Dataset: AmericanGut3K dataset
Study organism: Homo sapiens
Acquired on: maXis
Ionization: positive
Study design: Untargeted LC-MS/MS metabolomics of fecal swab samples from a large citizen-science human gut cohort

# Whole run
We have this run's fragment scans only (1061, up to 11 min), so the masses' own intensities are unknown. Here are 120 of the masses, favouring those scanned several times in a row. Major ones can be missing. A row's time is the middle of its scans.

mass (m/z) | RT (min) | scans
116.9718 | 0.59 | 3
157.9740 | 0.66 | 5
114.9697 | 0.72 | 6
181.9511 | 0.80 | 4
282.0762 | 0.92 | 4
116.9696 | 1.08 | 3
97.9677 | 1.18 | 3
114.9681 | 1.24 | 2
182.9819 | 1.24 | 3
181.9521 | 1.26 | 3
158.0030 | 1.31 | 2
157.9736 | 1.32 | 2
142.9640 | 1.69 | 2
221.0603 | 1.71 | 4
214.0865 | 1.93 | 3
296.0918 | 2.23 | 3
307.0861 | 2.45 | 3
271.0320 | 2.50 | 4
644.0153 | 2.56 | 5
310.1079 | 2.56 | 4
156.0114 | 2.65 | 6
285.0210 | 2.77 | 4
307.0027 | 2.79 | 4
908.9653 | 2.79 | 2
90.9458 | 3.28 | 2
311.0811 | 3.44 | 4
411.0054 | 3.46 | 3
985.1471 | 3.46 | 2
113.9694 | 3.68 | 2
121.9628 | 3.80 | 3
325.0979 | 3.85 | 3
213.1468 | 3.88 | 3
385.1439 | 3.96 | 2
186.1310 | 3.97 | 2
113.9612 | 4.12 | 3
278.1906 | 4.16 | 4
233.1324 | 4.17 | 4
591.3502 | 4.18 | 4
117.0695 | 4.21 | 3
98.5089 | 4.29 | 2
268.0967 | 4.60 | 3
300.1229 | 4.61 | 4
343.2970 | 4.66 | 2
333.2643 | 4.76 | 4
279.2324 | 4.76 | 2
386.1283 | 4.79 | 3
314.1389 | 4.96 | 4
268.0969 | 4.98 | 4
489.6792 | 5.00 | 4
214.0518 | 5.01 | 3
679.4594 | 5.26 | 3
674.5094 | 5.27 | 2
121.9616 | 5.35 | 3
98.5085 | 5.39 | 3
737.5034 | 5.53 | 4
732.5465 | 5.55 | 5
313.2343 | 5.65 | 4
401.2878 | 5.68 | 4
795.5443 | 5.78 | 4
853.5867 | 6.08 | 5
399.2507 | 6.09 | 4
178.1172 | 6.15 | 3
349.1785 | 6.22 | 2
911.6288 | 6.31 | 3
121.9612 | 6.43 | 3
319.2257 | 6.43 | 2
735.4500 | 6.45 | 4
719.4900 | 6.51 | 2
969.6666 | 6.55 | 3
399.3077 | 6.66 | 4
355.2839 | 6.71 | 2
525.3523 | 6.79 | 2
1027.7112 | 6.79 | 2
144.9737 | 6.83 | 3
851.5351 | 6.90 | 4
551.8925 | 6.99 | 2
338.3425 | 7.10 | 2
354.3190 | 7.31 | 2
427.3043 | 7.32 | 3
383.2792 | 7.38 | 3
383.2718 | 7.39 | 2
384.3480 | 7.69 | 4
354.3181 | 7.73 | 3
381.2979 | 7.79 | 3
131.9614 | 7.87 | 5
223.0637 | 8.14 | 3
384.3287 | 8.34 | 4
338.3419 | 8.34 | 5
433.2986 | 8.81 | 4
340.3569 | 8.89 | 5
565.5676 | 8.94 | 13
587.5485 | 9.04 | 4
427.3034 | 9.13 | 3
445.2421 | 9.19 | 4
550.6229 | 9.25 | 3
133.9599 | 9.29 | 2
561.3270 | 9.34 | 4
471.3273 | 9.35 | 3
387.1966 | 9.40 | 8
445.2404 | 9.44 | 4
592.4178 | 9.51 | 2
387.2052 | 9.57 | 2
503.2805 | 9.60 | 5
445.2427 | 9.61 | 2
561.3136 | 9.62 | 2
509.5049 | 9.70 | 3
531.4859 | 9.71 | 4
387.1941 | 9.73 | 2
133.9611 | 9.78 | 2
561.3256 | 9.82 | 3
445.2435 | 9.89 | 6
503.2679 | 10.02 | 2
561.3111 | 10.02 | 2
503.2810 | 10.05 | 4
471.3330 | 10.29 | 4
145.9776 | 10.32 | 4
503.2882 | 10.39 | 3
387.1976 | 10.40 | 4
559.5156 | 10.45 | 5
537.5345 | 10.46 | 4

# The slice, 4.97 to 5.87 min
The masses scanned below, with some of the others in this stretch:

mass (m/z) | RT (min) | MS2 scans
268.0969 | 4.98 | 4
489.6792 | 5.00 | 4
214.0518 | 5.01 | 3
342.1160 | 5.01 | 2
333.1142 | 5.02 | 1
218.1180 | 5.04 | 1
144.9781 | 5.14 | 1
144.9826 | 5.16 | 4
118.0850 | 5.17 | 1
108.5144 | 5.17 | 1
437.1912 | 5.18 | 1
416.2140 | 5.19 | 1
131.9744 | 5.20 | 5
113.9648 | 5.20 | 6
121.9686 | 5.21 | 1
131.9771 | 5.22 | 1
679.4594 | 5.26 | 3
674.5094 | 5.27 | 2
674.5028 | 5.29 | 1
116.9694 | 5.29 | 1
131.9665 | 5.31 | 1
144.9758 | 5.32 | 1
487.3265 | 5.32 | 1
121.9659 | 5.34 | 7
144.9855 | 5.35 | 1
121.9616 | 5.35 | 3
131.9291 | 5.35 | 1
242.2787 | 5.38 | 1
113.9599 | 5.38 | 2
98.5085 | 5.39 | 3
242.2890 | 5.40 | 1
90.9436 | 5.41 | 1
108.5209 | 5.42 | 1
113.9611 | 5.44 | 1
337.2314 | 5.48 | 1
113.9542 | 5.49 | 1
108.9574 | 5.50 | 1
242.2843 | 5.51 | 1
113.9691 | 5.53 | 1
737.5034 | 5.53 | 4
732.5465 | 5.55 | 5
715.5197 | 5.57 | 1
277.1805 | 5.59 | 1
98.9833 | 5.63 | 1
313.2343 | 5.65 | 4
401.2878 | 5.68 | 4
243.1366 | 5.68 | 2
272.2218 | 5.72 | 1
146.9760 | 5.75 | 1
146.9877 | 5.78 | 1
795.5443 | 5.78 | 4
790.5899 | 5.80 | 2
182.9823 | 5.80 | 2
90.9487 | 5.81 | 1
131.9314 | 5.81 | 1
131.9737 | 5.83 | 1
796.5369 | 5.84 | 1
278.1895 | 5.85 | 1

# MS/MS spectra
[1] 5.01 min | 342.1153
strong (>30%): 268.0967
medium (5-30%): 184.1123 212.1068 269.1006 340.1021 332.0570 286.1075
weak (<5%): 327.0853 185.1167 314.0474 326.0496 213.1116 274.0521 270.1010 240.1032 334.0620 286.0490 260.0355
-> Candidate ion formulas, none certain: C19H20NO3S+ 0.41.

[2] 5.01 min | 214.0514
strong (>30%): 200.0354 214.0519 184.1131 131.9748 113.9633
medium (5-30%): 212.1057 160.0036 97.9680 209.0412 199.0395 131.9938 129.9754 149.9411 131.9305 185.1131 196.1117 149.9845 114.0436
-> Reads as iron adduct ion (FeC8H16NO2+).

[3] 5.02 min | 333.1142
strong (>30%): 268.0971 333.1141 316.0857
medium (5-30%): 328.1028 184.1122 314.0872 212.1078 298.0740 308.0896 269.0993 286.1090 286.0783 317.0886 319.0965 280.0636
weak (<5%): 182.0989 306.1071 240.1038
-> Likely metal adduct ion.

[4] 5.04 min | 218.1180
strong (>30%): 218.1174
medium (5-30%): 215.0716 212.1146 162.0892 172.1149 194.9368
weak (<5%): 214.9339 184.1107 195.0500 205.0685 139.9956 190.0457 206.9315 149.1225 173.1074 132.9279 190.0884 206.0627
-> Tentative composition C13H16NO2+.

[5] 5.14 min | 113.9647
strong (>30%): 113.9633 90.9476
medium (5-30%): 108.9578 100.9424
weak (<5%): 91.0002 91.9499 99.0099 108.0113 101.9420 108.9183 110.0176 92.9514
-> Reads as iron adduct ion (FeC2H4NO+).

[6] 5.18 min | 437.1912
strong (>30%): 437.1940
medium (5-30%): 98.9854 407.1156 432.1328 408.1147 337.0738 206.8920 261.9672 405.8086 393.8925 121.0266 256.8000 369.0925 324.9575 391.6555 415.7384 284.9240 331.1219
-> Tentative composition C24H30NaO6+. A better scan would help confirm this.

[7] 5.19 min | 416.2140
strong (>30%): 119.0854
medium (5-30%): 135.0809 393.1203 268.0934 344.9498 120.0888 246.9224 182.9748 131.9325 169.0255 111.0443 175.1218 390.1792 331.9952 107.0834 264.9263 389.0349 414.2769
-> No confident match or formula.

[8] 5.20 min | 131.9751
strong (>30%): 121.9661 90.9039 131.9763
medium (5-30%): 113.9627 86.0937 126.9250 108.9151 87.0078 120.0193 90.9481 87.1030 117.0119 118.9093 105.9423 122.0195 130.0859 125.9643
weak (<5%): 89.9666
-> Likely inorganic or metal-containing ion.

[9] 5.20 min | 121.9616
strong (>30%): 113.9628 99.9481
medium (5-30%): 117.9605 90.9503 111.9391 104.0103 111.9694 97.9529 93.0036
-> Likely inorganic or metal-containing ion.

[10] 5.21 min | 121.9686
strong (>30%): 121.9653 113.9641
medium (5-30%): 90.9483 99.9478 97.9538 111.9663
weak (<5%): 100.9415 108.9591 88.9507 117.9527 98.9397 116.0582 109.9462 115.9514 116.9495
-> Likely inorganic or metal-containing ion.

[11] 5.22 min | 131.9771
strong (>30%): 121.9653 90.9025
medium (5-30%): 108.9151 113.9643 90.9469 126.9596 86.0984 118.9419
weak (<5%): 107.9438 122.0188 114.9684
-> Likely inorganic or metal-containing ion.

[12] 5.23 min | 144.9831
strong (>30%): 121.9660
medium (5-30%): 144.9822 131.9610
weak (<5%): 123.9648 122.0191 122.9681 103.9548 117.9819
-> Likely inorganic or metal-containing ion.

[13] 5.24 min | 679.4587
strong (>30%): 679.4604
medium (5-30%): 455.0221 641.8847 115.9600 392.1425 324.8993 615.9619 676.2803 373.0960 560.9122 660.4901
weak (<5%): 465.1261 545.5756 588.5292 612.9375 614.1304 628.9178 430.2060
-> Tentative composition C33H68NaO12+. Another ion of the same compound would help confirm this.

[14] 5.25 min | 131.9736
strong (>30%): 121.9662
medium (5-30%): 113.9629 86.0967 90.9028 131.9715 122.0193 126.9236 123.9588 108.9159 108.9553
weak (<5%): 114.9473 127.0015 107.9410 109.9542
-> Reads as iron adduct ion (FeC2H6NO2+).

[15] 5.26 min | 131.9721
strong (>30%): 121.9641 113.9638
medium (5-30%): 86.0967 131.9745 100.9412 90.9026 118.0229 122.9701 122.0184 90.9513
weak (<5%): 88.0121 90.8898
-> Likely inorganic or metal-containing ion.

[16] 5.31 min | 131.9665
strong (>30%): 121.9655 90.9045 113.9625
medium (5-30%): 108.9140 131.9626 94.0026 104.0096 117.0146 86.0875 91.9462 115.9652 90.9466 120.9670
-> Likely inorganic or metal-containing ion.

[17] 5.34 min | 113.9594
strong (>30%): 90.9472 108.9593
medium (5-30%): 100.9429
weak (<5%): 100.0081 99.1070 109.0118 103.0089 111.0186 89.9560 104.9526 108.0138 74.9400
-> Likely inorganic or metal-containing ion.

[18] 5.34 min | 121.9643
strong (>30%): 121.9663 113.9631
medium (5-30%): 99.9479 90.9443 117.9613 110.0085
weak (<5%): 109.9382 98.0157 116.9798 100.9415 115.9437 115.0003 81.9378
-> Likely inorganic or metal-containing ion.

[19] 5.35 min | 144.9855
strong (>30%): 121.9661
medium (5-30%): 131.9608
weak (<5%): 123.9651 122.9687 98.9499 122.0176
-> Tentative composition C5H2N2NaS+. Much of the strong signal is not assigned to this ion.

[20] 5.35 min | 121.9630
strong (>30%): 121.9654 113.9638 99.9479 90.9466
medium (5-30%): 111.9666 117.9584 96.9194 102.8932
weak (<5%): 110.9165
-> Likely inorganic or metal-containing ion.

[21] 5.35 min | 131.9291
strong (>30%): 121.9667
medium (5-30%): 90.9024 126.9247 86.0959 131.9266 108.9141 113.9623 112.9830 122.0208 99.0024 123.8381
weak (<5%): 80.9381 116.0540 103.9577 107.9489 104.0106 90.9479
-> Likely inorganic or metal-containing ion.

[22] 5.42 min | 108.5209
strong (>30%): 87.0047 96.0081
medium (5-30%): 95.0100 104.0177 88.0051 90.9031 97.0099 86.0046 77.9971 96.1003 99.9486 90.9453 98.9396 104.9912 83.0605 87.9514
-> Unassigned.

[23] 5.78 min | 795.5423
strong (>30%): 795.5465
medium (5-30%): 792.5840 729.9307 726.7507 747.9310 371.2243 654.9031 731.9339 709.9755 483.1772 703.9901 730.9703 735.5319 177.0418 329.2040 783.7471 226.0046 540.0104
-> Tentative composition C39H80NaO14+. Another ion of the same compound would help confirm this.

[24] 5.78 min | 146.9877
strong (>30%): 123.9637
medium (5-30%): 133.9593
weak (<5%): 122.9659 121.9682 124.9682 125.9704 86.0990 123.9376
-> Likely inorganic or metal-containing ion.

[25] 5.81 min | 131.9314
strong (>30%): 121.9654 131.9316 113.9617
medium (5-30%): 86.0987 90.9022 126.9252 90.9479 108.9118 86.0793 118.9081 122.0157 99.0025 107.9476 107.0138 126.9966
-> Likely inorganic or metal-containing ion.

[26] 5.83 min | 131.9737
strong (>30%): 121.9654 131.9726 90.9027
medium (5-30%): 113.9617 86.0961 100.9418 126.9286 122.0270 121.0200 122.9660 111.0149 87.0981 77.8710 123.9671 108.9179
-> Likely inorganic or metal-containing ion.

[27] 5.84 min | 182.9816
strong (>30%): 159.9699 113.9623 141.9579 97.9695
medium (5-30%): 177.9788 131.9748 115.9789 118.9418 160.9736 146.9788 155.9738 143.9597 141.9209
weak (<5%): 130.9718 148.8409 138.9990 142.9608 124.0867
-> Likely inorganic or metal-containing ion.

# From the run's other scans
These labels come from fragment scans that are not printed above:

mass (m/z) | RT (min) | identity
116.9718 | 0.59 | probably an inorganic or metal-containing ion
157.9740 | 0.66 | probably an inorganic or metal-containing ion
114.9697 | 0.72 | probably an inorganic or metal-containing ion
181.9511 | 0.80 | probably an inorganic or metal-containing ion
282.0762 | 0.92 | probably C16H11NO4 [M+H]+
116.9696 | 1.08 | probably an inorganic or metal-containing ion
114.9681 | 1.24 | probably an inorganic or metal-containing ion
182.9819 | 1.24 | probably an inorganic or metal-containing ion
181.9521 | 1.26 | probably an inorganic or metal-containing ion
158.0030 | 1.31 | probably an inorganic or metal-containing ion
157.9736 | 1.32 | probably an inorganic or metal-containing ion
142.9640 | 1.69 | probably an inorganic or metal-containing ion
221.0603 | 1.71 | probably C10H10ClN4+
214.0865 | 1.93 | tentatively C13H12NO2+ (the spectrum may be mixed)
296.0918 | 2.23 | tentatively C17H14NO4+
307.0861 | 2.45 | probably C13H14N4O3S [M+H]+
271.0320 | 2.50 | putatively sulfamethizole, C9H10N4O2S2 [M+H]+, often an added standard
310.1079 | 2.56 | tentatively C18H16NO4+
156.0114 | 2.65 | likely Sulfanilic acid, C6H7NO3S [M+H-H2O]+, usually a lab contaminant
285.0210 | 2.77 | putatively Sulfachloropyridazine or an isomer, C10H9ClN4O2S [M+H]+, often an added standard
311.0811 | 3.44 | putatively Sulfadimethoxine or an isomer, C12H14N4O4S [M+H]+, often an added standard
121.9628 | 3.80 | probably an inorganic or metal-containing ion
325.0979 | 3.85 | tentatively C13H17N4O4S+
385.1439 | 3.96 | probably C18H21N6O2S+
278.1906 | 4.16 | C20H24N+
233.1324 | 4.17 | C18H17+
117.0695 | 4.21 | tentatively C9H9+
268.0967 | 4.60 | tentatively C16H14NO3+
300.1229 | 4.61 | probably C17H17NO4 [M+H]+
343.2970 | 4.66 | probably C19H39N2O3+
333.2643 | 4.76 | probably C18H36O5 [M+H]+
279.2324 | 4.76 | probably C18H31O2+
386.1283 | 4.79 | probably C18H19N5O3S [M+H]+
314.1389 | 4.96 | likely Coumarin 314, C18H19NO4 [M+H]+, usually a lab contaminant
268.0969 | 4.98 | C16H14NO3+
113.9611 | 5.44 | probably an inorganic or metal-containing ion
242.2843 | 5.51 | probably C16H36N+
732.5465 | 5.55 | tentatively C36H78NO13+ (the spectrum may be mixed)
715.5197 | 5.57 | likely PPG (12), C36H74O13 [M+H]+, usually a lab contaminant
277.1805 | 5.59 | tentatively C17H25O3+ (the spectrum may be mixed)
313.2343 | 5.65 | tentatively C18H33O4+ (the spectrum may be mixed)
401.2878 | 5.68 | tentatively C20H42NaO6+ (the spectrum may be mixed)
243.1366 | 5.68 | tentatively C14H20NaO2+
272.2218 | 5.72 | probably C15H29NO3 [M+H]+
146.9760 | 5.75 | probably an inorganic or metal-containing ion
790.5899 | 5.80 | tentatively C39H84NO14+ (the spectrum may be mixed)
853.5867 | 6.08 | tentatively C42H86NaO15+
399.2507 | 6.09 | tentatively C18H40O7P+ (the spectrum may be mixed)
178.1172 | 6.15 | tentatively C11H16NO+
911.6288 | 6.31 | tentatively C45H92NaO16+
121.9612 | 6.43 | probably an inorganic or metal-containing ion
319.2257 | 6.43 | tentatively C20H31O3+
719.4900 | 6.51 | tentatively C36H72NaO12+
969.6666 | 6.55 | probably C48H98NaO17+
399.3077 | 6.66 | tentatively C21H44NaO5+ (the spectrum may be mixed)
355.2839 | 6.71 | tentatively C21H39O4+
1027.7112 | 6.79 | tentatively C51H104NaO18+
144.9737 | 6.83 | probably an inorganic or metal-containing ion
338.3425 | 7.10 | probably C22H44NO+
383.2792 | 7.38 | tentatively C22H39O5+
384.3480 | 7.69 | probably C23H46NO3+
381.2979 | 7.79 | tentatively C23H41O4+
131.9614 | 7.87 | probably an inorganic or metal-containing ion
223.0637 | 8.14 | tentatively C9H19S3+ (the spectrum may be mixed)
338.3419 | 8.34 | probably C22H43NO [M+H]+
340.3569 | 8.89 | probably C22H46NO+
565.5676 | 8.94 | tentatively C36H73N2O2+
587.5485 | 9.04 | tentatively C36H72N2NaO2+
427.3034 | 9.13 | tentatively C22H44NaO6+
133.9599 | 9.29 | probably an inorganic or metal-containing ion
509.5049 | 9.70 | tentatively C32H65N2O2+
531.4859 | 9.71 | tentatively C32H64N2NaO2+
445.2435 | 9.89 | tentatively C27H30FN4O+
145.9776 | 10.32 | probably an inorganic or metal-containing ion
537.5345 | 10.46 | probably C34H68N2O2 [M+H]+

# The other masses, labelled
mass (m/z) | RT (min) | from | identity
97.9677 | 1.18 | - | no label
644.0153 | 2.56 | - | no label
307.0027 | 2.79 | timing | probably [M+Na]+ of the molecule that gives 285.0210 (putatively Sulfachloropyridazine or an isomer), often an added standard
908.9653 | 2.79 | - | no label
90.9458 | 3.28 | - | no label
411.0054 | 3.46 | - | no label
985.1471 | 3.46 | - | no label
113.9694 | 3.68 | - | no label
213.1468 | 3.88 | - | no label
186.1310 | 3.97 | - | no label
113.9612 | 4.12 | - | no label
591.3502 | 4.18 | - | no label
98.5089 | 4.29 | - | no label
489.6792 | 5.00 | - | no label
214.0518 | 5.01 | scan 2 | probably an iron adduct ion
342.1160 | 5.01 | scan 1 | no label
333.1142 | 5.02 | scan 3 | probably a metal adduct ion
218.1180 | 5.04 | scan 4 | tentatively C13H16NO2+
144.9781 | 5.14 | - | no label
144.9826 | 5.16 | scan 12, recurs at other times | probably an inorganic or metal-containing ion (perhaps background, or a peak's tail)
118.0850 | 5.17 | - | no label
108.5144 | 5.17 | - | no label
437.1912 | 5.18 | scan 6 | tentatively C24H30NaO6+
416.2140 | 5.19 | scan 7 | no label
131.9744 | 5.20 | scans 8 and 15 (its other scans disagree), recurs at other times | probably an inorganic or metal-containing ion (perhaps background, or a peak's tail)
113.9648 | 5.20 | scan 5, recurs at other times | probably an iron adduct ion (perhaps background, or a peak's tail)
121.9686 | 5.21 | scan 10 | probably an inorganic or metal-containing ion
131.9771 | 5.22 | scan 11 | probably an inorganic or metal-containing ion
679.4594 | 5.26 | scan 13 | tentatively C33H68NaO12+
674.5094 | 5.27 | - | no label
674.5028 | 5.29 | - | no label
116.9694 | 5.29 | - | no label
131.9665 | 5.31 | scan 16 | probably an inorganic or metal-containing ion
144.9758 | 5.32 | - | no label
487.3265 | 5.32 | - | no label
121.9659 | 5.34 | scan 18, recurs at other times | probably an inorganic or metal-containing ion (perhaps background, or a peak's tail)
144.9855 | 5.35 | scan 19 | tentatively C5H2N2NaS+ (the spectrum may be mixed)
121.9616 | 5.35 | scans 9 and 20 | probably an inorganic or metal-containing ion
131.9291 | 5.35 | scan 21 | probably an inorganic or metal-containing ion
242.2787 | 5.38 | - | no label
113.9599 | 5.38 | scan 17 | probably an inorganic or metal-containing ion
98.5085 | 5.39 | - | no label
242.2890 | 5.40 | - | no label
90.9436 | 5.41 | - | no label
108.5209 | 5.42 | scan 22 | no label
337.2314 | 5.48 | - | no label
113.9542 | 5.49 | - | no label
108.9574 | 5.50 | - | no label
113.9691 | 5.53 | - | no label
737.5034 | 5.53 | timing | probably [M+Na]+ of the molecule that gives 715.5197 (likely PPG (12)), usually a lab contaminant
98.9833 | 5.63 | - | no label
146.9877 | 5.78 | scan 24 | probably an inorganic or metal-containing ion
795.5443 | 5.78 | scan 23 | tentatively C39H80NaO14+
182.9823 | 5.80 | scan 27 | probably an inorganic or metal-containing ion
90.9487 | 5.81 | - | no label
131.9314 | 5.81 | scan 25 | probably an inorganic or metal-containing ion
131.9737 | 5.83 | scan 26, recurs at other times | probably an inorganic or metal-containing ion (perhaps background, or a peak's tail)
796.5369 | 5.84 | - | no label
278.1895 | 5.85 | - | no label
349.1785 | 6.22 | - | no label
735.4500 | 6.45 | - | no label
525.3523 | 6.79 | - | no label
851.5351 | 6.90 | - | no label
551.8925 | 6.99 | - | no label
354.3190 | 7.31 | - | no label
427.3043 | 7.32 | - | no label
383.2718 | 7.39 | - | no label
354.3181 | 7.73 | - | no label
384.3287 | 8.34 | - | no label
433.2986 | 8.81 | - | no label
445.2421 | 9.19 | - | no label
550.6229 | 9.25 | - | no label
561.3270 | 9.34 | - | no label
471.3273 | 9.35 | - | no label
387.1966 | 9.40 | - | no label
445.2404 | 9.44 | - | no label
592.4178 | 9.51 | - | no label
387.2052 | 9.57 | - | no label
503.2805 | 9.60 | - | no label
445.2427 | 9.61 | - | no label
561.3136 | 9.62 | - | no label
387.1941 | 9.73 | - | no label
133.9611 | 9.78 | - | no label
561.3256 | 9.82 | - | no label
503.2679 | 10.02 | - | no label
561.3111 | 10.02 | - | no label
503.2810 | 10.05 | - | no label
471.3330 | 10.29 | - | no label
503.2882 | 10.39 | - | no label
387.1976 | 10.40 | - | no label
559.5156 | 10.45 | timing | probably [M+Na]+ of the molecule that gives 537.5345 (C34H68N2O2)

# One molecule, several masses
- At 2.77 min, 2 masses probably come from one molecule, putatively Sulfachloropyridazine or an isomer (C10H9ClN4O2S), often an added standard: 285.0210 [M+H]+ and 307.0027 [M+Na]+.
- At 5.57 min, 2 masses probably come from one molecule, likely PPG (12) (C36H74O13), usually a lab contaminant: 715.5197 [M+H]+ and 737.5034 [M+Na]+.
- At 10.46 min, 2 masses probably come from one molecule, C34H68N2O2: 537.5345 [M+H]+ and 559.5156 [M+Na]+.